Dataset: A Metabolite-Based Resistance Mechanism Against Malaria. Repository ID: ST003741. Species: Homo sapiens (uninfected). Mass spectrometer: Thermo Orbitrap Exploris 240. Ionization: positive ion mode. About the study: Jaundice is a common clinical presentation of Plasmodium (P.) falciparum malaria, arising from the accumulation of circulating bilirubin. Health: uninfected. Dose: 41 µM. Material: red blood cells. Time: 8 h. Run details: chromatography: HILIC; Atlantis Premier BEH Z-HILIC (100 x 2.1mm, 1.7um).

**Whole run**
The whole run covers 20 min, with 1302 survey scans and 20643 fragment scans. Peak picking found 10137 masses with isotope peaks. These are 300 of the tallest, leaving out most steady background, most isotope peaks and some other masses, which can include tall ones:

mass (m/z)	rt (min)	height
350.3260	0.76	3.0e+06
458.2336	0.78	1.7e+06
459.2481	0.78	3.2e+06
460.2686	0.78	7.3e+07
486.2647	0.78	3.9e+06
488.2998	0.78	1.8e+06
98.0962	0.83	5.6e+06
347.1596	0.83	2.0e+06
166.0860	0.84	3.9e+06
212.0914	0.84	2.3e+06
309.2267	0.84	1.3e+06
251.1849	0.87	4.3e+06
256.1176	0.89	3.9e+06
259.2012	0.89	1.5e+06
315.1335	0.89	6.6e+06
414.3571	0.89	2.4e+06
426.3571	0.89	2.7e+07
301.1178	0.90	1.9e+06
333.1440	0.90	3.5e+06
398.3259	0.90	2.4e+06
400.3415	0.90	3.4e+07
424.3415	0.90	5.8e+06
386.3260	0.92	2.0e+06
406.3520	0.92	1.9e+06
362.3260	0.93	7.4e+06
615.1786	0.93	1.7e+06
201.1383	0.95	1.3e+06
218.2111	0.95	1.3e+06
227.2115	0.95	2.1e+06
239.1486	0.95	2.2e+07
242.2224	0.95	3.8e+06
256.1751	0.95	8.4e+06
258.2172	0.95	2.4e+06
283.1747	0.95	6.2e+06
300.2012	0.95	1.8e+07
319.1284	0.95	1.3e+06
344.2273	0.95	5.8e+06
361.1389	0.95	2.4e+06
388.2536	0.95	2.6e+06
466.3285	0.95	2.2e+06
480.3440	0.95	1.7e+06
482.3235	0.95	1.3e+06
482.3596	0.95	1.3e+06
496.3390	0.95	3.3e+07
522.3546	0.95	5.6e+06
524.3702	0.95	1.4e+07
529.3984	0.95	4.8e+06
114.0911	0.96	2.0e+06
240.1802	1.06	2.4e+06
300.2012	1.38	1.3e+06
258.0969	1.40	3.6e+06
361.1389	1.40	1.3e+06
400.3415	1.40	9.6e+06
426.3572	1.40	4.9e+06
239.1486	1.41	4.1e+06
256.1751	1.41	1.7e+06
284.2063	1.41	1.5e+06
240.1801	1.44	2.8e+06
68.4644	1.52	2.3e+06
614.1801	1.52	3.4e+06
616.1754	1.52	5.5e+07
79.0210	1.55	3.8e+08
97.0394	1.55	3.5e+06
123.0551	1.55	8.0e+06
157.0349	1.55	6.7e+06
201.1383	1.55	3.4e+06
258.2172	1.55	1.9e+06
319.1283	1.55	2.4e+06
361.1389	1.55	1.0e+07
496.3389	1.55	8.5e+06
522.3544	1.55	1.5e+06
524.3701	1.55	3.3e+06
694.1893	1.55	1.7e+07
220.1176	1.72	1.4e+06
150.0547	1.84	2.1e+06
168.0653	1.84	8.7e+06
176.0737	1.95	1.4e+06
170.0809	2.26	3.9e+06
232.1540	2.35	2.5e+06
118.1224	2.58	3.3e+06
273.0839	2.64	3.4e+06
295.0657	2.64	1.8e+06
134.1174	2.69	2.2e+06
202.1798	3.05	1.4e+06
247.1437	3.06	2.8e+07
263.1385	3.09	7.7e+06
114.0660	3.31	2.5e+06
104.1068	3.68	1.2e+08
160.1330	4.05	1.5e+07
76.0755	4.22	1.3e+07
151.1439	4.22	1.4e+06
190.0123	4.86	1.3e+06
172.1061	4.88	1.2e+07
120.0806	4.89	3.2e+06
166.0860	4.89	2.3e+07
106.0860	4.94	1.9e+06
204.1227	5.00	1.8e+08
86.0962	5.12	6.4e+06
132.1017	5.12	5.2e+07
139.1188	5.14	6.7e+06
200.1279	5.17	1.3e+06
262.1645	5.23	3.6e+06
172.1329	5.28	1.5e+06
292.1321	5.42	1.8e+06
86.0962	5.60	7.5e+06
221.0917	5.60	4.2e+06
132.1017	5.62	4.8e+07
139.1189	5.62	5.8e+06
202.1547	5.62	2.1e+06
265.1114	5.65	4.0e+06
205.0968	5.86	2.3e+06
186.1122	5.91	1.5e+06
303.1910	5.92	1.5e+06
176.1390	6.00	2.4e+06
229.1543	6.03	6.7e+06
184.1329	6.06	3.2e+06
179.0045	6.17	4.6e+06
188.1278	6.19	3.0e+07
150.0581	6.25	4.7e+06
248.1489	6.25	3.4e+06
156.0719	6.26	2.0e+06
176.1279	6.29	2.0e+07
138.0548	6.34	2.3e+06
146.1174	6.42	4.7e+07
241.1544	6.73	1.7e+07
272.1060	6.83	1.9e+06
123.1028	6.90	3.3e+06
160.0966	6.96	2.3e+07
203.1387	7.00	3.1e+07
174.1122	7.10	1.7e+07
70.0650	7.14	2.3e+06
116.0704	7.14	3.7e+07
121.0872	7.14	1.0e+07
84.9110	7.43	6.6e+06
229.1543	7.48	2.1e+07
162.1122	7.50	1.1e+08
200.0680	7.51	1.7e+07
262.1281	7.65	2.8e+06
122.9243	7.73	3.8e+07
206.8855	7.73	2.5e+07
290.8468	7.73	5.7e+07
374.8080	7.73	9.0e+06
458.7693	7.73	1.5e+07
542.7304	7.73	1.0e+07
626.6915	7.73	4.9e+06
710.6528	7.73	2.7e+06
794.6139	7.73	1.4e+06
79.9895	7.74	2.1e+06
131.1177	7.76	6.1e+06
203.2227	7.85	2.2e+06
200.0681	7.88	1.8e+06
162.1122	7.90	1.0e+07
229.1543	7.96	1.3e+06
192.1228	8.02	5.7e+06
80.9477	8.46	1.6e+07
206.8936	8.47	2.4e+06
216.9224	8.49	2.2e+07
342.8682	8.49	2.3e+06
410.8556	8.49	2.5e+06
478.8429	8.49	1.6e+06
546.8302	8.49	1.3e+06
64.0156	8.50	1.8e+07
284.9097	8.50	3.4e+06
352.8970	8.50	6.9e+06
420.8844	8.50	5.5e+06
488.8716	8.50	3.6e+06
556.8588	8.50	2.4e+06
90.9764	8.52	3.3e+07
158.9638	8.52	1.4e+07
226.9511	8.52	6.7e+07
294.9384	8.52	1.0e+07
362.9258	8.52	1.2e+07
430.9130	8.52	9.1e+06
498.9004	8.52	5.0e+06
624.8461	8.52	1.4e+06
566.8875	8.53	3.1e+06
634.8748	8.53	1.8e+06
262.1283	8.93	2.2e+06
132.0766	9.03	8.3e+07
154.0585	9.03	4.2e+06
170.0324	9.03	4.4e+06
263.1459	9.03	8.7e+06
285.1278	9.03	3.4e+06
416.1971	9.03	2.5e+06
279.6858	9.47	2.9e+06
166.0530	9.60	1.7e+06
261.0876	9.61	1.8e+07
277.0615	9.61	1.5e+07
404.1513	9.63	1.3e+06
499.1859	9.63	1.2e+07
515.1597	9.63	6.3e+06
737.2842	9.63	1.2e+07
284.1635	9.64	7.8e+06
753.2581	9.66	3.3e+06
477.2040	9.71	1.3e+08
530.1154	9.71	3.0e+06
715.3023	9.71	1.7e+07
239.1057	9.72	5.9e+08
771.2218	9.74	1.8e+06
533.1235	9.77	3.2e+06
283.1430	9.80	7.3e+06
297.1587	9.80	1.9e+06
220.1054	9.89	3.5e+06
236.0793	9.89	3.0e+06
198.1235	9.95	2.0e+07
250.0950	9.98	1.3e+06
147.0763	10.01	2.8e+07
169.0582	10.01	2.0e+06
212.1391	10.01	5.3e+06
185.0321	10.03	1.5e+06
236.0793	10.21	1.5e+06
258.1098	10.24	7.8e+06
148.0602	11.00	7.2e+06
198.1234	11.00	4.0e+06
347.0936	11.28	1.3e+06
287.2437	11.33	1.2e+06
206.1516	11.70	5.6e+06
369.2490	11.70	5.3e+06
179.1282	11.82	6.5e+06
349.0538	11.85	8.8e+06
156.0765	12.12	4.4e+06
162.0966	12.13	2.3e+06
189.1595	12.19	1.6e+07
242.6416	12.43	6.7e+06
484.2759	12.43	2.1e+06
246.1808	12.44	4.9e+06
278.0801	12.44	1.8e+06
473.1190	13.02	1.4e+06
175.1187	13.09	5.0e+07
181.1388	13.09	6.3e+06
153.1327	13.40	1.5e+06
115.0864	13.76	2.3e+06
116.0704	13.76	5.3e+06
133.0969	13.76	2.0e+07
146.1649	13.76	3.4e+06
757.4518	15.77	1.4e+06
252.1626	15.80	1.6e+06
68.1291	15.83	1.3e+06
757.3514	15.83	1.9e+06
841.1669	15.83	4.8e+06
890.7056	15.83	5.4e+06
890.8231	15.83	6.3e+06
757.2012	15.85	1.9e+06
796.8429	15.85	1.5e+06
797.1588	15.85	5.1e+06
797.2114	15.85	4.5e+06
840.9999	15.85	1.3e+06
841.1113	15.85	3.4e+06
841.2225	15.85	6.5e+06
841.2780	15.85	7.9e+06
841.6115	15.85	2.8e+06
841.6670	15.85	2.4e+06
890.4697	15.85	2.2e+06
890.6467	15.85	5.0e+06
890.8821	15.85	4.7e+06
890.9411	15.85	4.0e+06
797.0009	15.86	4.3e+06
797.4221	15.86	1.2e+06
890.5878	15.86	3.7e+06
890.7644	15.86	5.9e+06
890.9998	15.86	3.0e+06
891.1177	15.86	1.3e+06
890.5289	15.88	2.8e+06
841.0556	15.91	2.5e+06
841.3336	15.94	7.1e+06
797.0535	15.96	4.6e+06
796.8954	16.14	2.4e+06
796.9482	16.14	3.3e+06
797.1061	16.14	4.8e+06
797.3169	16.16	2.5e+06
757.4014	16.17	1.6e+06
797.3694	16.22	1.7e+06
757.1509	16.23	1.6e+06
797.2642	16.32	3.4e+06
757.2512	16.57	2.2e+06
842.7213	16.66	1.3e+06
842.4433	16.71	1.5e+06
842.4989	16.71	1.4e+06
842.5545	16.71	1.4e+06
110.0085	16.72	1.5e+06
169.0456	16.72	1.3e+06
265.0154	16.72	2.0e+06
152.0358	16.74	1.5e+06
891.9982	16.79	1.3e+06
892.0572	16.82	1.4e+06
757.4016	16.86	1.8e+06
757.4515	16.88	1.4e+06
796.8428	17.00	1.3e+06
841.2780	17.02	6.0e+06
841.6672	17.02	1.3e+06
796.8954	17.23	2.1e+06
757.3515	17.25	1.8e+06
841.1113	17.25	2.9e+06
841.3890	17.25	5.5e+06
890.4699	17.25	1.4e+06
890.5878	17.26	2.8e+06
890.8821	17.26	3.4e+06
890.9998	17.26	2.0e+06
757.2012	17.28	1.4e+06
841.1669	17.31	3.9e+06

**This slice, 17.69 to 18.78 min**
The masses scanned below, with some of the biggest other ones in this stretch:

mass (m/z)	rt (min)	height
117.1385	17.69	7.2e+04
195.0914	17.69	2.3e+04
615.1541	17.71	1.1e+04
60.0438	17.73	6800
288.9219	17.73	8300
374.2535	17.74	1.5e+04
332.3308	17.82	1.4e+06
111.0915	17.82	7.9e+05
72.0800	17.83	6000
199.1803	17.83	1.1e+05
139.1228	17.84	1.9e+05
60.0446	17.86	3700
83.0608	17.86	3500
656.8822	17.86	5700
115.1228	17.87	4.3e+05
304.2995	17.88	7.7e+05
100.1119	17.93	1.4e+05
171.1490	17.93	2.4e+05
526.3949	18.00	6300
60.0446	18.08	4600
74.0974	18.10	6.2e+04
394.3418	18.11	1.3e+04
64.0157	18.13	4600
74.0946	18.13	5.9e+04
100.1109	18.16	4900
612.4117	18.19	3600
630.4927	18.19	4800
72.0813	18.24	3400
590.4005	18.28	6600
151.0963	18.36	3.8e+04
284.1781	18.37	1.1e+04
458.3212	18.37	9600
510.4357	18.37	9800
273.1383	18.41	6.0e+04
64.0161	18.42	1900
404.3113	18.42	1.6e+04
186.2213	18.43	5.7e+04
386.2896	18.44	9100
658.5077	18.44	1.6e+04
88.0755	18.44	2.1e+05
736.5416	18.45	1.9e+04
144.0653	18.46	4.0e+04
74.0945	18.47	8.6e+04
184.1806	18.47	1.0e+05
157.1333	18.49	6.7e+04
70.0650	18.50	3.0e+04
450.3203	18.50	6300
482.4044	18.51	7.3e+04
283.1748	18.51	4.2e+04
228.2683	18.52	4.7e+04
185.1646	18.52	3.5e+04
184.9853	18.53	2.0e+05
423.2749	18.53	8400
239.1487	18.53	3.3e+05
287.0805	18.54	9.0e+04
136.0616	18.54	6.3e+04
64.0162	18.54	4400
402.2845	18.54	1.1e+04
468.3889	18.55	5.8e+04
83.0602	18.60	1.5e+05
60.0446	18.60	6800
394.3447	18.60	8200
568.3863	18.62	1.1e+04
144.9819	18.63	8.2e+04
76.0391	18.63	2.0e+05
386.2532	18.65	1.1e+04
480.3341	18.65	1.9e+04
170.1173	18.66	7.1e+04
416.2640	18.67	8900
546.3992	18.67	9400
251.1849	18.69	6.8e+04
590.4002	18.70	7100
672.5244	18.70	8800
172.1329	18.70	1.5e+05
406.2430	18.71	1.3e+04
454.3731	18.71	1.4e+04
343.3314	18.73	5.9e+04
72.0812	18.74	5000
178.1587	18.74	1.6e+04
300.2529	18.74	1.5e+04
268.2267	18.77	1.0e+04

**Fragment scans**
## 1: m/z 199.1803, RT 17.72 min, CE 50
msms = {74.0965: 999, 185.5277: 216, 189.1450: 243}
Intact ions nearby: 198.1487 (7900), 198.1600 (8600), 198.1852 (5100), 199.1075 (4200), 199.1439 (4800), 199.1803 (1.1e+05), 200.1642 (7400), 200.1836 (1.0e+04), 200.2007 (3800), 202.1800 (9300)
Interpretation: C11H23N2O+; most likely C11H22N2O as [M+H]+. No structure assigned. Confidence 0.89. Class: Organic carbonic acids and derivatives. This scan alone may not settle the call.
Possible structures for C11H22N2O [M+H]+ (probability): 3-cyclohexyl-1,1-diethylurea, CCN(CC)C(=O)NC1CCCCC1, p=18%; other, p=82%
Annotated peaks: 74.0965: C4H12N+

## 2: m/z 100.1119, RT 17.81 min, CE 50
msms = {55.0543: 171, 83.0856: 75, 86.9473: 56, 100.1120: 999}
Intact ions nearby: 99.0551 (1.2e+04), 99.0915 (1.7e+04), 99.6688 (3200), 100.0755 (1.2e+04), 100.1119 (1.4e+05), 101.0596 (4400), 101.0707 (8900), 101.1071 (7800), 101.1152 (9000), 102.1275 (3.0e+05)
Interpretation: Ion formula C6H14N+; adduct and structure open. Confidence 1.00.
Annotated peaks: 55.0543: C4H7+ loss of C2H7N; 83.0856: C6H11+ loss of NH3; 100.1120: C6H14N+ (precursor)

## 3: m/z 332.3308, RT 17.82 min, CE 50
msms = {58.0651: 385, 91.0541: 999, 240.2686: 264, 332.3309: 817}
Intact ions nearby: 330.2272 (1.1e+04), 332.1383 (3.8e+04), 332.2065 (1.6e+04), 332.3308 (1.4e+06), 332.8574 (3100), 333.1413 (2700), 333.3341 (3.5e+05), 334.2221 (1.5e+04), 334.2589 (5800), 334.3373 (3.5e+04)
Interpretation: Ion formula C23H42N+; adduct and structure open. Confidence 1.00. Class: Benzene and substituted derivatives.
Annotated peaks: 58.0651: C3H8N+; 91.0541: C7H7+; 240.2686: C16H34N+ loss of C7H8; 332.3309: C23H42N+ (precursor)

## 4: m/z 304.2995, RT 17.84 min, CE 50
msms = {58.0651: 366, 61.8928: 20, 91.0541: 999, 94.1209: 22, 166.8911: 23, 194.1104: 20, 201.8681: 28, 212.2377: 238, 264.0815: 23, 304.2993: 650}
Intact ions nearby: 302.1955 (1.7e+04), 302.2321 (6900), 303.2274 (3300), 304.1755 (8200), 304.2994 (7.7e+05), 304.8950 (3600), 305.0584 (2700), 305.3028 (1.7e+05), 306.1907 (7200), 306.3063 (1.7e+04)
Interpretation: Ion formula C21H38N+; adduct and structure open. Confidence 1.00.
Annotated peaks: 58.0651: C3H8N+; 91.0541: C7H7+; 212.2377: C14H30N+ loss of C7H8; 304.2993: C21H38N+ (precursor)

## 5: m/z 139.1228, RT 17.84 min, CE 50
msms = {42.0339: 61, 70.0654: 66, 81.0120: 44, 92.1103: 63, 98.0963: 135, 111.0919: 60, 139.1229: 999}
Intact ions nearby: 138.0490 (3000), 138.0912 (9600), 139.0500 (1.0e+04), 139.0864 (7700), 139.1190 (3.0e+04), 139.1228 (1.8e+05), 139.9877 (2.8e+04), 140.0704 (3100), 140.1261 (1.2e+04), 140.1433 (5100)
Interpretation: Ion formula C8H15N2+; adduct and structure open. Confidence 1.00.
Annotated peaks: 42.0339: C2H4N+ loss of C6H11N; 70.0654: C4H8N+ loss of C4H7N; 98.0963: C6H12N+ loss of C2H3N; 111.0919: C6H11N2+ loss of C2H4; 139.1229: C8H15N2+ (precursor)

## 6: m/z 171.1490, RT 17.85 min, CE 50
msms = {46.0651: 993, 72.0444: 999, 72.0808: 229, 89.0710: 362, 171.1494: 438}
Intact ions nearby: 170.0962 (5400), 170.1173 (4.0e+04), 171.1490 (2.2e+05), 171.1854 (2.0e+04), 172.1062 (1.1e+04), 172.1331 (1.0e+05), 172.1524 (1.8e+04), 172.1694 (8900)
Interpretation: C9H19N2O+; most likely C9H18N2O as [M+H]+. No structure assigned. Confidence 0.92. Class: Organic carbonic acids and derivatives.
Annotated peaks: 46.0651: C2H8N+; 72.0444: C3H6NO+ loss of C6H13N; 72.0808: C4H10N+ loss of C5H9NO; 89.0710: C3H9N2O+ loss of C6H10; 171.1494: C9H19N2O+ (precursor)

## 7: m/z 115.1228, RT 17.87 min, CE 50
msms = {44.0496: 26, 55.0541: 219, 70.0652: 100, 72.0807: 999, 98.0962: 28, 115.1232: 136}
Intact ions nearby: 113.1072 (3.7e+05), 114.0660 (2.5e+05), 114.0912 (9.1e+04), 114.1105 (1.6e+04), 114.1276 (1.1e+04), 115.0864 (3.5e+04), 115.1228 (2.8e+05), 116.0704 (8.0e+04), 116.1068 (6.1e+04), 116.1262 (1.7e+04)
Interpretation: C6H15N2+; most likely C6H14N2 as [M+H]+. No structure assigned. Confidence 0.74.
Possible structures for C6H14N2 [M+H]+ (probability): 2,4,5-trimethylimidazolidine, CC1NC(C)C(C)N1, p=5%; 2-methyl-1,3-diazepane, CC1NCCCCN1, p=4%; N'-ethenylbutane-1,4-diamine, C=CNCCCCN, p=4%; 2-(aziridin-1-yl)-2-methylpropan-1-amine, CC(C)(CN)N1CC1, p=3%; other, p=84%
Annotated peaks: 55.0541: C4H7+ loss of C2H8N2; 70.0652: C4H8N+ loss of C2H7N; 72.0807: C4H10N+ loss of C2H5N; 115.1232: C6H15N2+ (precursor)

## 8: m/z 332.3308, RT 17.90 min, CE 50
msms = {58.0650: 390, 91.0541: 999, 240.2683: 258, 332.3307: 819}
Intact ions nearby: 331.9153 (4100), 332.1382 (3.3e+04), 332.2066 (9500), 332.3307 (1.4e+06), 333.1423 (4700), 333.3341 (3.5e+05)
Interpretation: Ion formula C23H42N+; adduct and structure open. Confidence 1.00. Class: Benzene and substituted derivatives.
Annotated peaks: 58.0650: C3H8N+; 91.0541: C7H7+; 240.2683: C16H34N+ loss of C7H8; 332.3307: C23H42N+ (precursor)

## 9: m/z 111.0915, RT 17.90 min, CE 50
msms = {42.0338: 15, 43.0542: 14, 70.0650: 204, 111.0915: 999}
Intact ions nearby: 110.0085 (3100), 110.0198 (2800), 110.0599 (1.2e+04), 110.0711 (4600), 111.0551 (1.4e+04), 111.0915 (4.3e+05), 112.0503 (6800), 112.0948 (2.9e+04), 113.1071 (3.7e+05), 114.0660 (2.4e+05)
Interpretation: Ion formula C6H11N2+; adduct and structure open. Confidence 0.99.
Annotated peaks: 42.0338: C2H4N+ loss of C4H7N; 43.0542: C3H7+ loss of C3H4N2; 70.0650: C4H8N+ loss of C2H3N; 111.0915: C6H11N2+ (precursor)

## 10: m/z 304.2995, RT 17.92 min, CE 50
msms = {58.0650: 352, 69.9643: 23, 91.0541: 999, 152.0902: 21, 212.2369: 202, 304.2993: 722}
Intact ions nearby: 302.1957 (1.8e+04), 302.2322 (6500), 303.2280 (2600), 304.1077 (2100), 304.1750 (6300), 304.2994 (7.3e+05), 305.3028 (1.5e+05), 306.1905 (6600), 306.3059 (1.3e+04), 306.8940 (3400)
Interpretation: Ion formula C21H38N+; adduct and structure open. Confidence 1.00. Class: Benzene and substituted derivatives.
Annotated peaks: 58.0650: C3H8N+; 91.0541: C7H7+; 212.2369: C14H30N+ loss of C7H8; 304.2993: C21H38N+ (precursor)

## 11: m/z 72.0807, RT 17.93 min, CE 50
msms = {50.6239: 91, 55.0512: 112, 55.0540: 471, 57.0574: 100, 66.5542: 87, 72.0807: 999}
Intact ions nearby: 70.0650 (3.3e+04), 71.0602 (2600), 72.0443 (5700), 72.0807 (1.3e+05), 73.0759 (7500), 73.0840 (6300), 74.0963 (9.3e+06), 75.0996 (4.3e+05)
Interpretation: Ion formula C4H10N+; adduct and structure open. Confidence 1.00.
Annotated peaks: 55.0540: C4H7+ loss of NH3; 72.0807: C4H10N+ (precursor)

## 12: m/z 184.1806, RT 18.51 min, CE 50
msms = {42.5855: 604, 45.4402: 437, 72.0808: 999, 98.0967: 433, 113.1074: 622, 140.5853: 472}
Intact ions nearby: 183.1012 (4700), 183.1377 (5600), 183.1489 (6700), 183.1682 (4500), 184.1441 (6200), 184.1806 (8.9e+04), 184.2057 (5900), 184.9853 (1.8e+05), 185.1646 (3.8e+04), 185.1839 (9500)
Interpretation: C10H22N3+; most likely C10H21N3 as [M+H]+. No structure assigned. Confidence 0.91.
Possible structures for C10H21N3 [M+H]+ (probability): N'-(3,4,5,6-tetrahydro-2H-azepin-7-yl)butane-1,4-diamine, NCCCCNC1=NCCCCC1, p=10%; other, p=90%
Annotated peaks: 72.0808: C4H10N+; 98.0967: C6H12N+ loss of C4H10N2; 113.1074: C6H13N2+ loss of C4H9N

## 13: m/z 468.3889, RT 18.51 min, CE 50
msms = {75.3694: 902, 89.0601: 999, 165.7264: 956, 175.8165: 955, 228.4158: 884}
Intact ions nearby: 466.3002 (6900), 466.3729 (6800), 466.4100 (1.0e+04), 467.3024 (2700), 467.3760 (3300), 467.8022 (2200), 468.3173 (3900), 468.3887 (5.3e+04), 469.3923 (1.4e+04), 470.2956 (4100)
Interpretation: Best ion formula, uncertain: C24H54NO7+. This scan alone may not settle the call. Some main peaks are unassigned, so the spectrum may be mixed.

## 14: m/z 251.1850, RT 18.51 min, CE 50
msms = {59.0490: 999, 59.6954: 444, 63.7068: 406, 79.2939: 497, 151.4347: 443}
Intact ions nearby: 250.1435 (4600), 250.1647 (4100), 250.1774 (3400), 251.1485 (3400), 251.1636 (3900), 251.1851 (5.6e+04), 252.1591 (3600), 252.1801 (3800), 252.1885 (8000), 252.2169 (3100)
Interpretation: Ion formula C12H27O5+; adduct and structure open. This scan alone may not settle the call. Some main peaks are unassigned, so the spectrum may be mixed.

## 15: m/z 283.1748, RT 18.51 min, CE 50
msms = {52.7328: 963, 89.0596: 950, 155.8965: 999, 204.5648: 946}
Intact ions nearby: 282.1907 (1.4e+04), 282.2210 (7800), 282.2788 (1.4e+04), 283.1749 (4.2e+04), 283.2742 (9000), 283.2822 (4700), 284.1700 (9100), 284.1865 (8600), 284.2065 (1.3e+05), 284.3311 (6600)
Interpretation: Best ion formula, uncertain: C12H27O7+. This scan alone may not settle the call. Some main peaks are unassigned, so the spectrum may be mixed.

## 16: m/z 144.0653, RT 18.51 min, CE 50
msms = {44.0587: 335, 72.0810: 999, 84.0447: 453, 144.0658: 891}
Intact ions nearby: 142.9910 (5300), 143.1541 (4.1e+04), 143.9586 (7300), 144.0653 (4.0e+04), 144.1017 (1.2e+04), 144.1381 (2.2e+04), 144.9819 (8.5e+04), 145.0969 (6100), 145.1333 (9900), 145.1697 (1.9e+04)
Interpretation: C6H10NO3+; most likely C6H9NO3 as [M+H]+. No structure assigned. Confidence 0.83. The spectrum may be mixed.
Possible structures for C6H9NO3 [M+H]+ (probability): Trimethadione, CN1C(=O)OC(C)(C)C1=O, p=41%; 5,6-dimethylmorpholine-2,3-dione, CC1NC(=O)C(=O)OC1C, p=6%; 4,6-dimethylmorpholine-2,3-dione, CC1CN(C)C(=O)C(=O)O1, p=4%; other, p=49%
Annotated peaks: 72.0810: C4H10N+ loss of C2O3; 84.0447: C4H6NO+ loss of C2H4O2; 144.0658: C6H10NO3+ (precursor)

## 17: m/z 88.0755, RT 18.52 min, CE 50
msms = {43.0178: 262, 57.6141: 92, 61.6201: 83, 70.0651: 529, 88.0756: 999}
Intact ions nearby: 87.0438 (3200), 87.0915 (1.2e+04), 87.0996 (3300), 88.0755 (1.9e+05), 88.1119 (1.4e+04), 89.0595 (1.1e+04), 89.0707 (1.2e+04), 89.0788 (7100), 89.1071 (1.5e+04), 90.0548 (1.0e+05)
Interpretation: C4H10NO+; most likely C4H9NO as [M+H]+. No structure assigned. Confidence 0.88.
Possible structures for C4H9NO [M+H]+ (probability): Dimethylacetamide, CC(=O)N(C)C, p=24%; 3-aminobutan-2-one, CC(=O)C(C)N, p=7%; pyrrolidin-3-ol, OC1CCNC1, p=4%; 2-(1-Aziridinyl)ethanol, OCCN1CC1, p=3%; other, p=62%
Annotated peaks: 43.0178: C2H3O+ loss of C2H7N; 70.0651: C4H8N+ loss of H2O; 88.0756: C4H10NO+ (precursor)

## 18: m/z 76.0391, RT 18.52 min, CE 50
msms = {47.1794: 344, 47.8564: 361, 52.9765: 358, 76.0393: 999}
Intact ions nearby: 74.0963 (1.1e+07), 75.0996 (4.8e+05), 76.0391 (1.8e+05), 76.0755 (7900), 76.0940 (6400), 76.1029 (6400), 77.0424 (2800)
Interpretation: Best ion formula, uncertain: C2H6NO2+. This scan alone may not settle the call.

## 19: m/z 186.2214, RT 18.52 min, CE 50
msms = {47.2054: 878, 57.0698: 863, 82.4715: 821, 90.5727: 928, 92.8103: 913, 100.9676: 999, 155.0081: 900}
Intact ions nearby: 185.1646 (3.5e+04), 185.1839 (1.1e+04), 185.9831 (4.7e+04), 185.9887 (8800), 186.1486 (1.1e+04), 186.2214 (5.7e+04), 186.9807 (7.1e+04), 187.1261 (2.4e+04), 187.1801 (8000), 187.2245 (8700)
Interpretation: Best ion formula, uncertain: C12H28N+. Some main peaks are unassigned, so the spectrum may be mixed. The spectrum may be mixed.

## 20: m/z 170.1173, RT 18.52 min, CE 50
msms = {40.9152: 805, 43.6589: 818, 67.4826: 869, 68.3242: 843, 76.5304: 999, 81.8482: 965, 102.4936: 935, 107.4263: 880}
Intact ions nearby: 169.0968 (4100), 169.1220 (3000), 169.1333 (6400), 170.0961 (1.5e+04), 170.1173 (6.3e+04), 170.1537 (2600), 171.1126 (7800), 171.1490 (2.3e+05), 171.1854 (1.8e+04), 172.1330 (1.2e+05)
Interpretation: Best ion formula, uncertain: C9H16NO2+. This scan alone may not settle the call. Some main peaks are unassigned, so the spectrum may be mixed.

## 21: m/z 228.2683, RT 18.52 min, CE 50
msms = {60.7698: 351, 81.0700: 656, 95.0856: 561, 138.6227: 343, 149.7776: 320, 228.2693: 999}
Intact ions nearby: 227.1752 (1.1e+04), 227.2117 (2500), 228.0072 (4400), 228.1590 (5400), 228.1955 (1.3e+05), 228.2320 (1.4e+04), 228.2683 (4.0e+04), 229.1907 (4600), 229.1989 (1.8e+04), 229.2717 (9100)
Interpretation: Best ion formula, uncertain: C15H34N+. The spectrum may be mixed.

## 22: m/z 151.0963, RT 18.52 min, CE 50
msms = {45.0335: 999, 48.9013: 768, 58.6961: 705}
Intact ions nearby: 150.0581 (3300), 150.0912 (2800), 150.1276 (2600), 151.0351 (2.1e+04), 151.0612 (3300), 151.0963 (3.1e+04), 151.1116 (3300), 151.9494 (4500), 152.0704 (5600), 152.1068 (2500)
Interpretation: Ion formula C6H15O4+; adduct and structure open. Some main peaks are unassigned, so the spectrum may be mixed.

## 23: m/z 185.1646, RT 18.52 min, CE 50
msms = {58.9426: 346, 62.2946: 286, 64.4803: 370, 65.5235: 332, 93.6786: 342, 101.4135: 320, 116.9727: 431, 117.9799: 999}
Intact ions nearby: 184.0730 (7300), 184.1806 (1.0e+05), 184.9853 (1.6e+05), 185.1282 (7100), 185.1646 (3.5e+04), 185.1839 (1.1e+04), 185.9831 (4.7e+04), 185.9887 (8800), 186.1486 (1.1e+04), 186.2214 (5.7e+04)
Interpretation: Reads as inorganic or metal-containing ion. This scan alone may not settle the call. Confidence 0.78. The spectrum may be mixed.

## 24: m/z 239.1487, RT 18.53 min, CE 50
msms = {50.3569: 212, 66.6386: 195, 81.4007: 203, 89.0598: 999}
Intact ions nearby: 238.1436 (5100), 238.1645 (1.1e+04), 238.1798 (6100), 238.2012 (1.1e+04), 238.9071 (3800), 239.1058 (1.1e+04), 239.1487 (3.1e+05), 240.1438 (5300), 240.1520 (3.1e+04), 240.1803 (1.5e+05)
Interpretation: Ion formula C10H23O6+; adduct and structure open. This scan alone may not settle the call. Confidence 0.97.
Possible structures for C10H22O6 [M+H]+ (probability): pentaethylene glycol, OCCOCCOCCOCCOCCO, p=40%; other, p=60%
Annotated peaks: 89.0598: C4H9O2+

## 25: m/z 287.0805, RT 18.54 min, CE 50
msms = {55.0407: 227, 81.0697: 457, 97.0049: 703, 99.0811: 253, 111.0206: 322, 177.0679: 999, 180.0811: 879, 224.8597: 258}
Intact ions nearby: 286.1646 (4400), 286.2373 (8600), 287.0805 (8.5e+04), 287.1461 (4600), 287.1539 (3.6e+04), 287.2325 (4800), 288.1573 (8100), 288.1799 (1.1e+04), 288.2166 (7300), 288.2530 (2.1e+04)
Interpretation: Best ion formula, uncertain: C9H21O6P2+. Confidence 0.70.
Possible structures for C9H20O6P2 [M+H]+ (probability): CCC1(COP(C)(=O)OC)COP(C)(=O)OC1, p=27%; other, p=73%
Annotated peaks: 81.0697: C6H9+; 97.0049: CH6O3P+; 99.0811: C6H11O+; 111.0206: C2H8O3P+; 177.0679: C7H14O3P+

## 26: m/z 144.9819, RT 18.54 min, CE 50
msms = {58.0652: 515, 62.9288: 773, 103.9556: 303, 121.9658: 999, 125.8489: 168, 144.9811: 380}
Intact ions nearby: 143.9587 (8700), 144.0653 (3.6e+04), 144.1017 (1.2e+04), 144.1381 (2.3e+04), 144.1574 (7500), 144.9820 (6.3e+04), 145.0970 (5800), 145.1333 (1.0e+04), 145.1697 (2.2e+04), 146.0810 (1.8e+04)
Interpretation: Reads as inorganic or metal-containing ion. Confidence 0.65.

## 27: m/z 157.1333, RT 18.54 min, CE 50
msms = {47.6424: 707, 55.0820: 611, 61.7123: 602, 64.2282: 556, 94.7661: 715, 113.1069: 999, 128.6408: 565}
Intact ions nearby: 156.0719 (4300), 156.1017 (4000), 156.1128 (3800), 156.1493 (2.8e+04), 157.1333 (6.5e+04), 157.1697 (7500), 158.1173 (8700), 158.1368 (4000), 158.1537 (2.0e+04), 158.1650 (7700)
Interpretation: Ion formula C8H17N2O+; adduct and structure open. This scan alone may not settle the call. Some main peaks are unassigned, so the spectrum may be mixed.

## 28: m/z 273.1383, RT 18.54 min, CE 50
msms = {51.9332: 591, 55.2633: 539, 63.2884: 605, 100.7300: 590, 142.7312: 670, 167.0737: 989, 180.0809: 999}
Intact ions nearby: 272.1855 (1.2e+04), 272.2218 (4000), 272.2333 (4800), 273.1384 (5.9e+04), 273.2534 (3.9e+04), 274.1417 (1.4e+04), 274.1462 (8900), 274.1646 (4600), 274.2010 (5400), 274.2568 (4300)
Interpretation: Ion formula C19H17N2+; adduct and structure open. This scan alone may not settle the call. Some main peaks are unassigned, so the spectrum may be mixed.

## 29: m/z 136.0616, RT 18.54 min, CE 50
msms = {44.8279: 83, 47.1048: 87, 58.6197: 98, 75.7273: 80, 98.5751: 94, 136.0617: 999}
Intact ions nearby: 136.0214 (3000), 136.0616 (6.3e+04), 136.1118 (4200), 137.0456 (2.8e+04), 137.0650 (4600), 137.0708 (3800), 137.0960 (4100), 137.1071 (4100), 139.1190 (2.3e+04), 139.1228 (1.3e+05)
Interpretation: Ion formula C5H6N5+; adduct and structure open. This scan alone may not settle the call.

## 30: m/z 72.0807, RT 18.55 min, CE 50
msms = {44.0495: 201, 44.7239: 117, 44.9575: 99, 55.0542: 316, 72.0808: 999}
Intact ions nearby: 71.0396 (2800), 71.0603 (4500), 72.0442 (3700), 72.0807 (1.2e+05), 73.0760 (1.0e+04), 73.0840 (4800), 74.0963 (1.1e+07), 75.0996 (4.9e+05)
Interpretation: C4H10N+; most likely C4H9N as [M+H]+. No structure assigned. Confidence 0.85.
Possible structures for C4H9N [M+H]+ (probability): Pyrrolidine, C1CCNC1, p=6%; butan-1-imine, CCCC=N, p=4%; 2,3-dimethylaziridine, CC1NC1C, p=4%; other, p=86%
Annotated peaks: 44.0495: C2H6N+ loss of C2H4; 55.0542: C4H7+ loss of NH3; 72.0808: C4H10N+ (precursor)

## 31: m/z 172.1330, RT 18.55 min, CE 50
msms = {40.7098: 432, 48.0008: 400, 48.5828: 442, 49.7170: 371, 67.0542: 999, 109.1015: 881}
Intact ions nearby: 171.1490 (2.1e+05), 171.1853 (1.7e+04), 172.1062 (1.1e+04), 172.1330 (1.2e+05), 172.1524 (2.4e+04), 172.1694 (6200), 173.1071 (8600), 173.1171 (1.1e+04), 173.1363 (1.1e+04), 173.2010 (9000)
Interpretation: Ion formula C9H18NO2+; adduct and structure open. Confidence 0.99.
Annotated peaks: 67.0542: C5H7+; 109.1015: C8H13+ loss of CH5NO2

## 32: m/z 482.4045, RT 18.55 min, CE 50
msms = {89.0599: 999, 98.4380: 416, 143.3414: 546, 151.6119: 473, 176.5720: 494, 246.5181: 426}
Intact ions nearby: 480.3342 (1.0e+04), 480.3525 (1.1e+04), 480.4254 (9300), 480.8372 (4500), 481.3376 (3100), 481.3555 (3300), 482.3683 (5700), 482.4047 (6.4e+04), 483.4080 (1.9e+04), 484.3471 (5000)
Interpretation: Best ion formula, uncertain: C25H56NO7+. This scan alone may not settle the call. Some main peaks are unassigned, so the spectrum may be mixed.

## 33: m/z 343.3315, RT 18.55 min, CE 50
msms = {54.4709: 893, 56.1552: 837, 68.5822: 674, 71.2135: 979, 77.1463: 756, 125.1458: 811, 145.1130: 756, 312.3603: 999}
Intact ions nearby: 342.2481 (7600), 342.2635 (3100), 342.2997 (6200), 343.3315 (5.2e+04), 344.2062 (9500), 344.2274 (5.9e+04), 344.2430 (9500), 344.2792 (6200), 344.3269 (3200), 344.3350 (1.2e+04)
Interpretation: Best ion formula, uncertain: C20H43N2O2+. Some main peaks are unassigned, so the spectrum may be mixed.

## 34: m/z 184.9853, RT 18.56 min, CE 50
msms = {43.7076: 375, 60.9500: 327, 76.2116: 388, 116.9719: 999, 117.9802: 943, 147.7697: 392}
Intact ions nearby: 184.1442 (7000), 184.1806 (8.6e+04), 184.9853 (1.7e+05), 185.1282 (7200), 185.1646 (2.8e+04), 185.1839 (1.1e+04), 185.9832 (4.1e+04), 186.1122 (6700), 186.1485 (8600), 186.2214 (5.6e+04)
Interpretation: Reads as inorganic or metal-containing ion. This scan alone may not settle the call. Confidence 0.78.

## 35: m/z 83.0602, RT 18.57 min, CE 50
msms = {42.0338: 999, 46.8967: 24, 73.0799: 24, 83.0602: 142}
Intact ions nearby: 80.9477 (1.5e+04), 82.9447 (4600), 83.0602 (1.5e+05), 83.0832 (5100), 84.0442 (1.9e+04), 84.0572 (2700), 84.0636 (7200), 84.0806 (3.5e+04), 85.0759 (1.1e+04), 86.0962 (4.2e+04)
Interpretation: Ion formula C4H7N2+; adduct and structure open. This scan alone may not settle the call. Confidence 0.98.
Annotated peaks: 42.0338: C2H4N+ loss of C2H3N; 83.0602: C4H7N2+ (precursor)

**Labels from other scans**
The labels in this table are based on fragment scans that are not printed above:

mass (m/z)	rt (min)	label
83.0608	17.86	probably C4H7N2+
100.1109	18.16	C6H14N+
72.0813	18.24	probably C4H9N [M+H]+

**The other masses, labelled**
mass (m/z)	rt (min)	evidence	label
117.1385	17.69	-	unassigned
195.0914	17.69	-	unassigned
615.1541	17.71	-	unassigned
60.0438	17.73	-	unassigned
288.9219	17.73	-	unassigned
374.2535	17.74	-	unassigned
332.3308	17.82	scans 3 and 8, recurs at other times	C23H42N+ (perhaps background, or a peak's tail)
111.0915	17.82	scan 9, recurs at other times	C6H11N2+ (perhaps background, or a peak's tail)
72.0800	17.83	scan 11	C4H10N+
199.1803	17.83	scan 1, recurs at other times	probably C11H22N2O [M+H]+ (perhaps background, or a peak's tail)
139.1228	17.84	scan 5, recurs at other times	C8H15N2+ (perhaps background, or a peak's tail)
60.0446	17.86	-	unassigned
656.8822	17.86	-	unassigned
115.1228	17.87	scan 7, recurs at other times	probably C6H14N2 [M+H]+ (perhaps background, or a peak's tail)
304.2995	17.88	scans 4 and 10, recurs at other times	C21H38N+ (perhaps background, or a peak's tail)
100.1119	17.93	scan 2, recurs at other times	C6H14N+ (perhaps background, or a peak's tail)
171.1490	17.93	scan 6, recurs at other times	probably C9H18N2O [M+H]+ (perhaps background, or a peak's tail)
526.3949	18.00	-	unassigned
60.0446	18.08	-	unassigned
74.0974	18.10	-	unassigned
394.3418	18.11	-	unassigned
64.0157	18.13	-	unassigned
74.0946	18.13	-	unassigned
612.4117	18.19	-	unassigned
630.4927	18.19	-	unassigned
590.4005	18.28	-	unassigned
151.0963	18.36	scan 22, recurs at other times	probably C6H15O4+ (the spectrum may be mixed) (perhaps background, or a peak's tail)
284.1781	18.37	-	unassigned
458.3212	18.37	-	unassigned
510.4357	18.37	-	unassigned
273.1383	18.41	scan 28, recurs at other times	probably C19H17N2+ (the spectrum may be mixed) (perhaps background, or a peak's tail)
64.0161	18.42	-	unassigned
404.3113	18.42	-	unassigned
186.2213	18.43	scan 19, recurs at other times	tentatively C12H28N+ (the spectrum may be mixed) (perhaps background, or a peak's tail)
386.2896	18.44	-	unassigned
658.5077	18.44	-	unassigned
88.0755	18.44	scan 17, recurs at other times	probably C4H9NO [M+H]+ (perhaps background, or a peak's tail)
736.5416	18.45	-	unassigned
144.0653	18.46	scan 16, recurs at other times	probably C6H9NO3 [M+H]+ (the spectrum may be mixed) (perhaps background, or a peak's tail)
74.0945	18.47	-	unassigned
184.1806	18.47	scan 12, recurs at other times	probably C10H21N3 [M+H]+ (perhaps background, or a peak's tail)
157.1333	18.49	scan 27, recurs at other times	probably C8H17N2O+ (the spectrum may be mixed) (perhaps background, or a peak's tail)
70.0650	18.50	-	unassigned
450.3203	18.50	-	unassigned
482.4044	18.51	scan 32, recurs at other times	tentatively C25H56NO7+ (the spectrum may be mixed) (perhaps background, or a peak's tail)
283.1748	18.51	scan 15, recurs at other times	tentatively C12H27O7+ (the spectrum may be mixed) (perhaps background, or a peak's tail)
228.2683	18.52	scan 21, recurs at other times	tentatively C15H34N+ (the spectrum may be mixed) (perhaps background, or a peak's tail)
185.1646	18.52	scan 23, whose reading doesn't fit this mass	unassigned
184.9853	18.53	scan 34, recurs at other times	probably an inorganic or metal-containing ion (perhaps background, or a peak's tail)
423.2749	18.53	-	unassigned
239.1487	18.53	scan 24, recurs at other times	probably C10H23O6+ (perhaps background, or a peak's tail)
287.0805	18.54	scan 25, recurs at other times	tentatively C9H21O6P2+ (perhaps background, or a peak's tail)
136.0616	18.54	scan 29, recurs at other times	probably C5H6N5+ (perhaps background, or a peak's tail)
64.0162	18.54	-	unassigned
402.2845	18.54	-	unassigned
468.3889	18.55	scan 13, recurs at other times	tentatively C24H54NO7+ (the spectrum may be mixed) (perhaps background, or a peak's tail)
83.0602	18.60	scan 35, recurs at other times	probably C4H7N2+ (perhaps background, or a peak's tail)
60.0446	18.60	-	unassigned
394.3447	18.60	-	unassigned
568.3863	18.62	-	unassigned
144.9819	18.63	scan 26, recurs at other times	probably an inorganic or metal-containing ion (perhaps background, or a peak's tail)
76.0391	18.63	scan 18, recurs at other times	tentatively C2H6NO2+ (perhaps background, or a peak's tail)
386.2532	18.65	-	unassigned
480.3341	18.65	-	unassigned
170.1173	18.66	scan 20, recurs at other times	tentatively C9H16NO2+ (the spectrum may be mixed) (perhaps background, or a peak's tail)
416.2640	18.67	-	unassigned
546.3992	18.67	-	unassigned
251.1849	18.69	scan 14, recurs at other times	probably C12H27O5+ (the spectrum may be mixed) (perhaps background, or a peak's tail)
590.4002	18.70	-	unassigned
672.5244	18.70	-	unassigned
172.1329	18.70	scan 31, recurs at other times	C9H18NO2+ (perhaps background, or a peak's tail)
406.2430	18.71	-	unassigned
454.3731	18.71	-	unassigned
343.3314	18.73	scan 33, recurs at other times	tentatively C20H43N2O2+ (the spectrum may be mixed) (perhaps background, or a peak's tail)
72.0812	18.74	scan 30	probably C4H9N [M+H]+
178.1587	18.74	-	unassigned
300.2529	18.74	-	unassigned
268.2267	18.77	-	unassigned